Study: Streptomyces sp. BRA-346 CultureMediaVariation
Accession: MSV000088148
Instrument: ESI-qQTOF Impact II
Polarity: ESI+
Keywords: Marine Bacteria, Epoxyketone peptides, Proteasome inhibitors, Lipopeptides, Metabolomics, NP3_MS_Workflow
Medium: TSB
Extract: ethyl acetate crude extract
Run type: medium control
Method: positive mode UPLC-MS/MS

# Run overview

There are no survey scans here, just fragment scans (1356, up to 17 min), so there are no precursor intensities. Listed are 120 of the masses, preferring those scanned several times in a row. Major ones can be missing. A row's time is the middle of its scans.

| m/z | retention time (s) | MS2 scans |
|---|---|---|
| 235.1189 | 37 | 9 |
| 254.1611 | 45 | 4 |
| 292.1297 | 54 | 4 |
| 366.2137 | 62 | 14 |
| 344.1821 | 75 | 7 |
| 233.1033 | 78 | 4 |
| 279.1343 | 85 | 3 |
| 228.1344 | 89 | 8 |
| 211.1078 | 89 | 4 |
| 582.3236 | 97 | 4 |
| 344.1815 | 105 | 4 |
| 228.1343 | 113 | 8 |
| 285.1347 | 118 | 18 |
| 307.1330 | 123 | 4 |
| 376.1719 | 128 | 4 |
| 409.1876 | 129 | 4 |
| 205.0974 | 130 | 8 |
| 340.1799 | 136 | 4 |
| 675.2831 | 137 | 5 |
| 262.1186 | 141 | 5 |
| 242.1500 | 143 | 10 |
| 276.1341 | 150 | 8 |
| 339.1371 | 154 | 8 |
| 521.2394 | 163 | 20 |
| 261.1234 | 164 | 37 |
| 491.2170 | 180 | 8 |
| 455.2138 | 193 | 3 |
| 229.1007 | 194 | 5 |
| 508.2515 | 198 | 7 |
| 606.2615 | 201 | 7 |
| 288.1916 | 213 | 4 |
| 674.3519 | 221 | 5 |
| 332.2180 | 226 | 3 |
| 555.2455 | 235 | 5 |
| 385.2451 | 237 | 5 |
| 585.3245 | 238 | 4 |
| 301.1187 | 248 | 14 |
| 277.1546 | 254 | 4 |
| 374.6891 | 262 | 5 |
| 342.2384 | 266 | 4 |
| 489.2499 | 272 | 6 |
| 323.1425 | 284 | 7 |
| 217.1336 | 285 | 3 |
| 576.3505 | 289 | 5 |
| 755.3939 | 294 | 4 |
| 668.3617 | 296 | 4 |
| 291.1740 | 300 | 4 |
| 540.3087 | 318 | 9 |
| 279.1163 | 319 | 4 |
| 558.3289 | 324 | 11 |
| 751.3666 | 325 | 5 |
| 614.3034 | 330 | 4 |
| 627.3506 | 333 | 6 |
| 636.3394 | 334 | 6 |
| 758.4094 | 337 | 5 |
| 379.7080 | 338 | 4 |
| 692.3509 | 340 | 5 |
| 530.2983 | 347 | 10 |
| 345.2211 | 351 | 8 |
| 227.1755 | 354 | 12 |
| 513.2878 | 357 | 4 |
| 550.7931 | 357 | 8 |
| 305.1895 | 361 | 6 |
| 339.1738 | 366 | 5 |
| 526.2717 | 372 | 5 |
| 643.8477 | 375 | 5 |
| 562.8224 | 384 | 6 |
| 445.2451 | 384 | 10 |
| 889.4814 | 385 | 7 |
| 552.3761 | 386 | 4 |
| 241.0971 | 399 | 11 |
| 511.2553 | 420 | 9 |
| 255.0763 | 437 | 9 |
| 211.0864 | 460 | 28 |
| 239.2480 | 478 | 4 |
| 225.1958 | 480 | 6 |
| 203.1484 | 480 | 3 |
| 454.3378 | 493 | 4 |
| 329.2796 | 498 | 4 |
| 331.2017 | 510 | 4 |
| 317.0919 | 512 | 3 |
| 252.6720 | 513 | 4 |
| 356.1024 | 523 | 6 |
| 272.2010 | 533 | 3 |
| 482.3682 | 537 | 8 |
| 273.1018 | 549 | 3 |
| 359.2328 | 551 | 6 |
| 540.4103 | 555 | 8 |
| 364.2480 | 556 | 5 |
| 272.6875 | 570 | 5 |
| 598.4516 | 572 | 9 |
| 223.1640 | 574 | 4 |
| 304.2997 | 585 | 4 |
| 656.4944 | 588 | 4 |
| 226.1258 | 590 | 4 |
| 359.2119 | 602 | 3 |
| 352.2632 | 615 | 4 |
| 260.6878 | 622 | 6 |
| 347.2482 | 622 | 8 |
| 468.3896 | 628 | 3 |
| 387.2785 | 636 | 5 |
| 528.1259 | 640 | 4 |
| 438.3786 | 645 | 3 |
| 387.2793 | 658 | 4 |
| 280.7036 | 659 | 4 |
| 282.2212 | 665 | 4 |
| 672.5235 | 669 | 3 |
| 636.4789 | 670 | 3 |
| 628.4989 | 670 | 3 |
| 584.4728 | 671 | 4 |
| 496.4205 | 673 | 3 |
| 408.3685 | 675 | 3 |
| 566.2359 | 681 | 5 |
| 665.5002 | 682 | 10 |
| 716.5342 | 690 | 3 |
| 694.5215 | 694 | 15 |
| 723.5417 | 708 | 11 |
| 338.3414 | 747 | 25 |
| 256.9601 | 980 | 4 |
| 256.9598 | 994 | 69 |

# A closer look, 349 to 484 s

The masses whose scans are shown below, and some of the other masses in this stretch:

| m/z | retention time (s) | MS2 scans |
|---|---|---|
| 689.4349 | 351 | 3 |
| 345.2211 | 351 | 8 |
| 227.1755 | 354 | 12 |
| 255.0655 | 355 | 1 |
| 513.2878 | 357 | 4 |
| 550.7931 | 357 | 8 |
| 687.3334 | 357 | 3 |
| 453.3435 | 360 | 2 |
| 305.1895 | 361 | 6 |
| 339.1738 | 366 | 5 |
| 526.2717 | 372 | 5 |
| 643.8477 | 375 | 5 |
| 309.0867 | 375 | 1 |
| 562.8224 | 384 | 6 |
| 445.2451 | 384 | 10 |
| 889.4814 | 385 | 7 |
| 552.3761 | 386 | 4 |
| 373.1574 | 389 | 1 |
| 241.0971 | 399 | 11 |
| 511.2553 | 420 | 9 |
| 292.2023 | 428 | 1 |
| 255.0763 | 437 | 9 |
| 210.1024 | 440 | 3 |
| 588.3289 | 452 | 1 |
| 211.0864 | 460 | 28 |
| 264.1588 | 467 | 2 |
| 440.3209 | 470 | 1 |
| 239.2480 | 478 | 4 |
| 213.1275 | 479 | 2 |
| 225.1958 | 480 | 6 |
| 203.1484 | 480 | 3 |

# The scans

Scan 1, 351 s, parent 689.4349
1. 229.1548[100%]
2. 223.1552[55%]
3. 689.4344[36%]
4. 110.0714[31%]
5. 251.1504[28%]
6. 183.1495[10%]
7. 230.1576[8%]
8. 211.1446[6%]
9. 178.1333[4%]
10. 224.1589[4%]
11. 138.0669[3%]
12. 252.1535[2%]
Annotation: [M+H]+ of C34H56N8O7; a weak lead is CC(C)CC(NC(=O)C1CCCN1C(=O)C(CC(C)C)NC(=O)C1CCCN1C(=O)C(CC(C)C)NC(=O)C(N)Cc1cnc[nH]1)C(=O)O or something close to it. (p = 0.51).
Possible structures for C34H56N8O7 [M+H]+ (probability):
0.31 CC(C)CC(NC(=O)C1CCCN1C(=O)C(CC(C)C)NC(=O)C1CCCN1C(=O)C(CC(C)C)NC(=O)C(N)Cc1cnc[nH]1)C(=O)O
0.04 CC(C)CC(N)C(=O)NC(Cc1cnc[nH]1)C(=O)NC(CC(C)C)C(=O)N1CCCC1C(=O)NC(CC(C)C)C(=O)N1CCCC1C(=O)O
0.65 not listed
Annotated peaks:
689.4344 C34H57N8O7+ (precursor)
251.1504 C12H19N4O2+
229.1548 C11H21N2O3+
211.1446 C11H19N2O2+
183.1495 C10H19N2O+
178.1333 C10H16N3+
110.0714 C5H8N3+

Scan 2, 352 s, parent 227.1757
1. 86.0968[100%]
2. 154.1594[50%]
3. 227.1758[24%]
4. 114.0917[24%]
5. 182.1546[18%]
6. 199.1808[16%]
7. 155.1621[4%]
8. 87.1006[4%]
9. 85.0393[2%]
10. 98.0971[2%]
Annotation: [M+H]+ of C12H22N2O2; a weak lead is Cyclo(L-leucyl-leucyl), CC(C)CC1NC(=O)C(CC(C)C)NC1=O or something close to it. (p = 0.52). Likely class: Carboxylic acids and derivatives.
Annotated peaks:
227.1758 C12H23N2O2+ (precursor)
199.1808 C11H23N2O+ (loss of CO)
182.1546 C11H20NO+ (loss of CH3NO)
154.1594 C10H20N+ (loss of C2H3NO2)
114.0917 C6H12NO+
86.0968 C5H12N+

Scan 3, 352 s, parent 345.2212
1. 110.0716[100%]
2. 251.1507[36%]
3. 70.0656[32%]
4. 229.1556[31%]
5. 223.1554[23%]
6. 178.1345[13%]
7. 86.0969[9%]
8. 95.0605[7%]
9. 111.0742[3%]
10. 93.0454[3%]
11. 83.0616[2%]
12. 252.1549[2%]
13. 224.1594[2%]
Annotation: Fragments with one fitting formula: 110.0716 C5H8N3+, 95.0605 C5H7N2+, 86.0969 C5H12N+, 70.0656 C4H8N+. Commonly read as 110.0716 (histidine immonium), 70.0656 (proline immonium), though other structures fit. Formula: undetermined. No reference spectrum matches.

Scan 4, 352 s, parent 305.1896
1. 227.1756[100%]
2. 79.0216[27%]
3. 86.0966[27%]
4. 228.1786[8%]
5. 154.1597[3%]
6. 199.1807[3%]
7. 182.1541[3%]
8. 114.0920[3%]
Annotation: Formula candidates: C14H29N2O3S+ 0.58. If right, neutral C14H28N2O3S, [M+H]+. If C14H29N2O3S+: fragments: 227.1756 C12H23N2O2+, 86.0966 C5H12N+, 79.0216 C2H7OS+. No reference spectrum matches.

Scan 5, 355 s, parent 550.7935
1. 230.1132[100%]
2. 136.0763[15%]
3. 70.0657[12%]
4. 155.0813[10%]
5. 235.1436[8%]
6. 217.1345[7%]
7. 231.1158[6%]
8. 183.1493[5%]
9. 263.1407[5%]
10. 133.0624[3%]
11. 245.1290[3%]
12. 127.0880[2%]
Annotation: Fragments with one fitting formula: 136.0763 C8H10NO+, 70.0657 C4H8N+. Commonly read as 136.0763 (tyrosine immonium), though other structures fit. Formula: undetermined. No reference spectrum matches.

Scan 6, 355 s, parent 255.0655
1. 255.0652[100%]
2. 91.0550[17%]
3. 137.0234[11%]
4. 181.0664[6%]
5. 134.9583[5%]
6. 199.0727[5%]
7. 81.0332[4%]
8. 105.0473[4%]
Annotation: Ion C15H11O4+, likely [M+H]+ of C15H10O4; structure open. (p = 0.97).
Possible structures for C15H10O4 [M+H]+ (probability):
0.48 Daidzein, O=c1c(-c2ccc(O)cc2)coc2cc(O)ccc12
0.10 Hispidol, O=C1C(=Cc2ccc(O)cc2)Oc2cc(O)ccc21
0.42 not listed
Annotated peaks:
255.0652 C15H11O4+ (precursor)
137.0234 C7H5O3+
91.0550 C7H7+
81.0332 C5H5O+

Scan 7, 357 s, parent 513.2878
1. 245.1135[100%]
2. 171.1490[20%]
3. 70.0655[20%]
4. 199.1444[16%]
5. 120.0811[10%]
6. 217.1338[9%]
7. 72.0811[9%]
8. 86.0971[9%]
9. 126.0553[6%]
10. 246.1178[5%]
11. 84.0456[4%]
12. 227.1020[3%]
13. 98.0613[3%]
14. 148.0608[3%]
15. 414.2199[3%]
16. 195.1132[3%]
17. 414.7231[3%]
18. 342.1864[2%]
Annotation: Fragments with one fitting formula: 126.0553 C6H8NO2+, 120.0811 C8H10N+, 86.0971 C5H12N+, 72.0811 C4H10N+, 70.0655 C4H8N+. Commonly read as 70.0655 (proline immonium), though other structures fit. Formula: undetermined. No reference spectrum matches.

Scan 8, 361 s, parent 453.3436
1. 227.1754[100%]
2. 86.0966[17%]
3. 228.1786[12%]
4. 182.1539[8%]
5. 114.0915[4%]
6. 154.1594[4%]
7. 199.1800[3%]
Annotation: Composition C24H45N4O4+; not identified further. (p = 1.00). Likely class: Carboxylic acids and derivatives.
Annotated peaks:
227.1754 C12H23N2O2+
182.1539 C11H20NO+
86.0966 C5H12N+

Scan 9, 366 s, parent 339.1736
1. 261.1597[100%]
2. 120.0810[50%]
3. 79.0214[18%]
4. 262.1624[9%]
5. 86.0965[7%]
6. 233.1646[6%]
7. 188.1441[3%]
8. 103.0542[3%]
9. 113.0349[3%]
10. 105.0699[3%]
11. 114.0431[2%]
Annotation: Formula candidates: C17H27N2O3S+ 0.80. If right, neutral C17H26N2O3S, [M+H]+. If C17H27N2O3S+: assigned product ions: 261.1597 C15H21N2O2+, 233.1646 C14H21N2O+, 120.0810 C8H10N+, 86.0965 C5H12N+, 79.0214 C2H7OS+. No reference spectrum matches.

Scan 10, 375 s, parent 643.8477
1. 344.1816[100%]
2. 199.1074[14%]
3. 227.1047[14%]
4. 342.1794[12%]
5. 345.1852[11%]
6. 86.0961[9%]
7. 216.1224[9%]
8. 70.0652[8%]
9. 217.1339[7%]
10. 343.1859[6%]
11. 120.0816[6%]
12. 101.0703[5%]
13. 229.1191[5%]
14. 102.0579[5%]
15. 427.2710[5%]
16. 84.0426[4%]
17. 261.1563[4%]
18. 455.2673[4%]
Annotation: Fragments with one fitting formula: 120.0816 C8H10N+, 86.0961 C5H12N+, 70.0652 C4H8N+. Formula: undetermined. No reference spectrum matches.

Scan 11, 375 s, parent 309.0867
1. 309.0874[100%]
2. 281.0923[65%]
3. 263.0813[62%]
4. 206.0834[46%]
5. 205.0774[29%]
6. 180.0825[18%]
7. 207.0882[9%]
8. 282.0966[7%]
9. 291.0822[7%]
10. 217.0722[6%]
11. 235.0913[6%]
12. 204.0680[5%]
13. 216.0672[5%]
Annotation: [M+H]+ of C17H12N2O4; best candidate, uncertain: Flazin, O=C(O)c1cc2c([nH]c3ccccc32)c(-c2ccc(CO)o2)n1. (p = 0.51).
Possible structures for C17H12N2O4 [M+H]+ (probability):
0.51 Flazin, O=C(O)c1cc2c([nH]c3ccccc32)c(-c2ccc(CO)o2)n1
0.03 O=C1c2ncccc2-c2[nH]c(=O)c3cc(CO)c(CO)cc3c21
0.46 not listed
Annotated peaks:
309.0874 C17H13N2O4+ (precursor)
281.0923 C16H13N2O3+ (loss of CO)
263.0813 C16H11N2O2+ (loss of CH2O2)
206.0834 C14H10N2+•

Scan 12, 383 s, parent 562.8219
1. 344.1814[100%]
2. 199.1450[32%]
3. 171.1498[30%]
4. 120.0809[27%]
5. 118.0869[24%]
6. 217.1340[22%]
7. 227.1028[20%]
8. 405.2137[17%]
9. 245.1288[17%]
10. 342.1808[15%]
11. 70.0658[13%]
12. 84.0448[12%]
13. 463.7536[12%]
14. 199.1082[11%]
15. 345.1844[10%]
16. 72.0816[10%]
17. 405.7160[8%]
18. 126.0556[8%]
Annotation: Fragments with one fitting formula: 171.1498 C9H19N2O+, 126.0556 C6H8NO2+, 120.0809 C8H10N+, 118.0869 C5H12NO2+, 84.0448 C4H6NO+, 70.0658 C4H8N+. Commonly read as 120.0809 (phenylalanine immonium), though other structures fit. Formula: undetermined. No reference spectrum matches.

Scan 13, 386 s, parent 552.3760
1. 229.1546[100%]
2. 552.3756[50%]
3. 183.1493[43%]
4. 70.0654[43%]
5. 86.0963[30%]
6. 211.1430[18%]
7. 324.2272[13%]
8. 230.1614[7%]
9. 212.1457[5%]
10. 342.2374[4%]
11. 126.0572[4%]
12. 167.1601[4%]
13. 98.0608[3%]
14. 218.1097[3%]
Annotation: Ion C28H50N5O6+, likely [M+H]+ of C28H49N5O6; structure open. (p = 0.97).
Possible structures for C28H49N5O6 [M+H]+ (probability):
0.33 CC(C)CC(N)C(=O)N1CCCC1C(=O)NC(CC(C)C)C(=O)N1CCCC1C(=O)NC(CC(C)C)C(=O)O
0.10 CCC(C)C(N)C(=O)N1CCCC1C(=O)NC(C(=O)N1CCCC1C(=O)NC(C(=O)O)C(C)CC)C(C)CC (in silico)
0.57 not listed
Annotated peaks:
552.3756 C28H50N5O6+ (precursor)
324.2272 C17H30N3O3+
230.1614 C9H20N5O2+
229.1546 C11H21N2O3+
211.1430 C9H17N5O+•
183.1493 C10H19N2O+
86.0963 C5H12N+
70.0654 C4H8N+

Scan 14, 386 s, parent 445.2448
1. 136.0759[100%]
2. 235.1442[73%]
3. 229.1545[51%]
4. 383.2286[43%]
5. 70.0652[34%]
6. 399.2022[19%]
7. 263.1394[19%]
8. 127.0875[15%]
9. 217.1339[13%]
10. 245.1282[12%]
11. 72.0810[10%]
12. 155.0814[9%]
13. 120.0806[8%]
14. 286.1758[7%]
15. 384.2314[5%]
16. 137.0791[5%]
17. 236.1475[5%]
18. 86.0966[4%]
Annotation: Precursor loses C2H6O to 399.2022. Fragments with one fitting formula: 155.0814 C7H11N2O2+, 136.0759 C8H10NO+, 120.0806 C8H10N+, 72.0810 C4H10N+, 70.0652 C4H8N+. Commonly read as 136.0759 (tyrosine immonium), 70.0652 (proline immonium), though other structures fit. Formula candidates: C23H33N4O5+ 0.32. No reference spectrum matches.

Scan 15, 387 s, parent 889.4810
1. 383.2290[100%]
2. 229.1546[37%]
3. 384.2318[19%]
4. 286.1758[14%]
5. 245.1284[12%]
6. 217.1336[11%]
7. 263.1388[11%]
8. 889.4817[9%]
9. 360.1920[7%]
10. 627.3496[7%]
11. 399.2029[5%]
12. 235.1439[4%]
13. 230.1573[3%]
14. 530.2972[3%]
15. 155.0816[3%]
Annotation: [M+H]+ of C46H64N8O10; a weak lead is CCC(C)C(NC(=O)C1CCCN1C(=O)CNC(=O)C1CCCN1C(=O)C(Cc1ccccc1)NC(=O)C1CCCN1C(=O)C(Cc1ccc(O)cc1)NC(=O)C(N)C(C)C)C(=O)O or something close to it. (p = 0.51). Likely class: Carboxylic acids and derivatives.
Possible structures for C46H64N8O10 [M+H]+ (probability):
0.38 CCC(C)C(NC(=O)C1CCCN1C(=O)CNC(=O)C1CCCN1C(=O)C(Cc1ccccc1)NC(=O)C1CCCN1C(=O)C(Cc1ccc(O)cc1)NC(=O)C(N)C(C)C)C(=O)O
0.62 not listed
Annotated peaks:
889.4817 C46H65N8O10+ (precursor)
286.1758 C13H24N3O4+
263.1388 C14H19N2O3+
245.1284 C14H17N2O2+
229.1546 C11H21N2O3+
217.1336 C13H17N2O+

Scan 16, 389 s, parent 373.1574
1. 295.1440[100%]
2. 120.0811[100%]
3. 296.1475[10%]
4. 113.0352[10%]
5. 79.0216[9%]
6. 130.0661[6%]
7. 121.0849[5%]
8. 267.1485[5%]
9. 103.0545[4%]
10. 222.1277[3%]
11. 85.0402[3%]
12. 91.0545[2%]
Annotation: Formula candidates: C20H25N2O3S+ 0.73. If right, neutral C20H24N2O3S, [M+H]+. If C20H25N2O3S+: assigned product ions: 295.1440 C18H19N2O2+, 267.1485 C17H19N2O+, 130.0661 C9H8N+, 120.0811 C8H10N+, 113.0352 C4H5N2O2+, 103.0545 C8H7+, 79.0216 C2H7OS+. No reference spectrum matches.

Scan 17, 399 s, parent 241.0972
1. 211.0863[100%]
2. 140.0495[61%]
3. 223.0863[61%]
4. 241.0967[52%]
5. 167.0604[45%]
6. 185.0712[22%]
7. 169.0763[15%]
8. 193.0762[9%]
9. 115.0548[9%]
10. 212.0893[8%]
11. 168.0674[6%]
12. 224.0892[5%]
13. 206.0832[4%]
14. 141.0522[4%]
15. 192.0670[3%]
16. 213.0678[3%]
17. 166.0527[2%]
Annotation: Ion C14H13N2O2+, likely [M+H]+ of C14H12N2O2; structure open. (p = 1.00).
Possible structures for C14H12N2O2 [M+H]+ (probability):
0.19 3-hydroxy-1-(9H-pyrido[3,4-b]indol-1-yl)propan-1-one, O=C(CCO)c1nccc2c1[nH]c1ccccc12 (in silico)
0.81 not listed
Annotated peaks:
241.0967 C14H13N2O2+ (precursor)
223.0863 C14H11N2O+ (loss of H2O)
211.0863 C13H11N2O+ (loss of CH2O)
193.0762 C13H9N2+ (loss of CH4O2)
185.0712 C11H9N2O+ (loss of C3H4O)
169.0763 C11H9N2+ (loss of C3H4O2)
167.0604 C11H7N2+ (loss of C3H6O2)
140.0495 C10H6N+
115.0548 C9H7+

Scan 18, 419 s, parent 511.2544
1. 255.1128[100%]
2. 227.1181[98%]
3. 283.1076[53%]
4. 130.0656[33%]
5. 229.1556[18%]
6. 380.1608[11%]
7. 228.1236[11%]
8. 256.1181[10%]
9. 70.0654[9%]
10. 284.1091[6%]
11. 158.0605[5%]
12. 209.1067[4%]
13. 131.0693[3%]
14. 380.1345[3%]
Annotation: Ion C27H35N4O6+, likely [M+H]+ of C27H34N4O6; structure open. (p = 0.97).
Annotated peaks:
380.1608 C21H22N3O4+
283.1076 C16H15N2O3+
255.1128 C15H15N2O2+
229.1556 C11H21N2O3+
227.1181 C14H15N2O+
158.0605 C10H8NO+
130.0656 C9H8N+
70.0654 C4H8N+

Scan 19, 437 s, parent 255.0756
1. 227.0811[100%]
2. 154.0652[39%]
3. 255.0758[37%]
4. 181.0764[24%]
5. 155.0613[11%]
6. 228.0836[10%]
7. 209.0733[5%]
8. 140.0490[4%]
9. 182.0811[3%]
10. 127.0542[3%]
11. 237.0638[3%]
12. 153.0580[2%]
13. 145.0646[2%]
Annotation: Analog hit: 11-Hydroxycanthin-6-one | O=c1cccc2c1c1cc[nH]c3ccc(=O)n2c31 | [M+H]+ | delta +18.0106 | +H2O. That gives C14H11N2O3+. Suggests water added: a hydrated form, or a less dehydrated ion of the same compound. The scaffold is a hypothesis.
Annotated peaks:
255.0758 C14H11N2O3+ (precursor)
227.0811 C13H11N2O2+ (loss of CO)
181.0764 C12H9N2+ (loss of C2H2O3)
155.0613 C10H7N2+
154.0652 C11H8N+
145.0646 C10H9O+
140.0490 C10H6N+
127.0542 C10H7+

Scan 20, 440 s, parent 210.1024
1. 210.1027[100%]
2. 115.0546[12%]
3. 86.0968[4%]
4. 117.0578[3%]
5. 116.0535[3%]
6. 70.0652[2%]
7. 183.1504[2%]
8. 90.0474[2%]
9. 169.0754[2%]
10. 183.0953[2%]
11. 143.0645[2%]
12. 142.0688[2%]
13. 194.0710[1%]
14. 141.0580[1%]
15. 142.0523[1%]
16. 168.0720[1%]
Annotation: Ion C13H12N3+, likely [M+H]+ of C13H11N3; structure open.

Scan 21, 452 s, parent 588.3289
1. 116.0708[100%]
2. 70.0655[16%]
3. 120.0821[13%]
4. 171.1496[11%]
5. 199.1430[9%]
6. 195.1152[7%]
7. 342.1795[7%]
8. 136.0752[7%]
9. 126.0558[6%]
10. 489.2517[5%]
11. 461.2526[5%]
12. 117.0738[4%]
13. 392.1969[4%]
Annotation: Fragments with one fitting formula: 171.1496 C9H19N2O+, 116.0708 C5H10NO2+, 70.0655 C4H8N+. Commonly read as 70.0655 (proline immonium), though other structures fit. Formula: undetermined. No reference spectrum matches.

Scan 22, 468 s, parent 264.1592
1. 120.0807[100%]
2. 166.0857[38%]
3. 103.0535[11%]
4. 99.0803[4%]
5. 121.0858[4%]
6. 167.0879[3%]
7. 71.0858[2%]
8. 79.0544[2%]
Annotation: C15H21NO3, seen as [M+H]+. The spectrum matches Phe-C6:0, CCCCCC(=O)NC(Cc1ccccc1)C(=O)O (MSI level 2). Regioisomers cannot be ruled out by MS2.
Annotated peaks:
166.0857 C9H12NO2+ (*NC(Cc1ccccc1)C(=O)O)
120.0807 C8H10N+ phenylalanine immonium
103.0535 C8H7+
99.0803 C6H11O+ (*C(=O)CCCCC)
71.0858 C5H11+ (*CCCCC)

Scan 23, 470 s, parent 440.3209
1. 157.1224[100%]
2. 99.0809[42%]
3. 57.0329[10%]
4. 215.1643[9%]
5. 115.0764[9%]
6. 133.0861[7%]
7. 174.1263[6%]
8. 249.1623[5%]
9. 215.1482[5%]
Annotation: Ion C21H46NO8+, likely [M+NH4]+ of C21H42O8; structure open. (p = 0.92). Likely class: Organooxygen compounds.
Possible structures for C21H42O8 [M+NH4]+ (probability):
0.20 C=CCOCC(C)OCC(C)OCC(C)OCC(C)OCCOCCOCCO (in silico)
0.80 not listed
Annotated peaks:
215.1643 C12H23O3+
157.1224 C9H17O2+
133.0861 C6H13O3+
115.0764 C6H11O2+
99.0809 C6H11O+
57.0329 C3H5O+

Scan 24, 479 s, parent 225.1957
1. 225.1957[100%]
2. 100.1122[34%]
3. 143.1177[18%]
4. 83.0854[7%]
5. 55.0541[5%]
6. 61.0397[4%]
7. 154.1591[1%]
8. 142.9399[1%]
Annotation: C13H24N2O, seen as [M+H]+; assigned to Dicyclohexylurea, O=C(NC1CCCCC1)NC1CCCCC1. (p = 0.99). Likely class: Organic carbonic acids and derivatives.
Possible structures for C13H24N2O [M+H]+ (probability):
0.99 Dicyclohexylurea, O=C(NC1CCCCC1)NC1CCCCC1
0.01 not listed
Annotated peaks:
225.1957 C13H25N2O+ (precursor)
143.1177 C7H15N2O+ (*NC(=O)NC1CCCCC1)
100.1122 C6H14N+ (*NC1CCCCC1)
83.0854 C6H11+ (*C1CCCCC1)
55.0541 C4H7+

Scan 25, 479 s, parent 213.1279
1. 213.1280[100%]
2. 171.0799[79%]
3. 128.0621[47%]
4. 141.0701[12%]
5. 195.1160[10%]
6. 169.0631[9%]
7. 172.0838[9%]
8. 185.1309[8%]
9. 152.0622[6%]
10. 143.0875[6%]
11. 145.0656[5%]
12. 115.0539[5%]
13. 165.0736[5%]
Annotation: Composition C15H17O+; not identified further. (p = 0.99).
Annotated peaks:
213.1280 C15H17O+ (precursor)
195.1160 C15H15+ (loss of H2O)
171.0799 C12H11O+ (loss of C3H6)
145.0656 C10H9O+ (loss of C5H8)
141.0701 C11H9+ (loss of C4H8O)
128.0621 C10H8+•
115.0539 C9H7+ (loss of C6H10O)

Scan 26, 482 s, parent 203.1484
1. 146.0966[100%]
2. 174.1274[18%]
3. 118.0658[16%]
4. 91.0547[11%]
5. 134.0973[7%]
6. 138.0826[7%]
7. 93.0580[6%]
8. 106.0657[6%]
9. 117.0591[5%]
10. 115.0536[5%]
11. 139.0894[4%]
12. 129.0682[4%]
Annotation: Formula: undetermined. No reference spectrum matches.

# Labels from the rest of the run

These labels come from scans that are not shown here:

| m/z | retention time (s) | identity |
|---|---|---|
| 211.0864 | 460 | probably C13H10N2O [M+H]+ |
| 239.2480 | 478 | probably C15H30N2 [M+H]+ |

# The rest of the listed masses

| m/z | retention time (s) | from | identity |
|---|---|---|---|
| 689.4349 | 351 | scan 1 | tentatively CC(C)CC(NC(=O)C1CCCN1C(=O)C(CC(C)C)NC(=O)C1CCCN1C(=O)C(CC(C)C)NC(=O)C(N)Cc1cnc[nH]1)C(=O)O or an isomer, C34H56N8O7 [M+H]+ |
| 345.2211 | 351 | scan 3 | unknown |
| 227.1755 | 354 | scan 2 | tentatively Cyclo(L-leucyl-leucyl) or an isomer, C12H22N2O2 [M+H]+ |
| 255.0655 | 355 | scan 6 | probably C15H10O4 [M+H]+ |
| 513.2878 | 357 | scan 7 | unknown |
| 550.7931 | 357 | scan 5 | unknown |
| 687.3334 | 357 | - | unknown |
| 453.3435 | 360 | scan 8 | C24H45N4O4+ |
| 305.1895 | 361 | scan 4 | unknown |
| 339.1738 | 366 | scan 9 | unknown |
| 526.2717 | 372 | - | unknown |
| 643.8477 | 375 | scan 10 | unknown |
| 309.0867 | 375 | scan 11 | tentatively Flazin, C17H12N2O4 [M+H]+ |
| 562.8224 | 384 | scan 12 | unknown |
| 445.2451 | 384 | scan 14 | unknown |
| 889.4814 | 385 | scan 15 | tentatively CCC(C)C(NC(=O)C1CCCN1C(=O)CNC(=O)C1CCCN1C(=O)C(Cc1ccccc1)NC(=O)C1CCCN1C(=O)C(Cc1ccc(O)cc1)NC(=O)C(N)C(C)C)C(=O)O or an isomer, C46H64N8O10 [M+H]+ |
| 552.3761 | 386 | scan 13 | probably C28H49N5O6 [M+H]+ |
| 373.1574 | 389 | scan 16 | unknown |
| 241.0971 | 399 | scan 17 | probably C14H12N2O2 [M+H]+ |
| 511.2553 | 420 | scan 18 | probably C27H34N4O6 [M+H]+ |
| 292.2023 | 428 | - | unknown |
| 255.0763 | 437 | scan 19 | C14H11N2O3+ |
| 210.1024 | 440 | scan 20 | probably C13H11N3 [M+H]+ |
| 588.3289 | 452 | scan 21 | unknown |
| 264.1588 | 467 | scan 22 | putatively Phe-C6:0, C15H21NO3 [M+H]+ |
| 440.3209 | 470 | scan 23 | probably C21H42O8 [M+NH4]+ |
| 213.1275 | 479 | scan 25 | C15H17O+ |
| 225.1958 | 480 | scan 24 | Dicyclohexylurea, C13H24N2O [M+H]+, usually a lab contaminant |
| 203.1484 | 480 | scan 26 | unknown |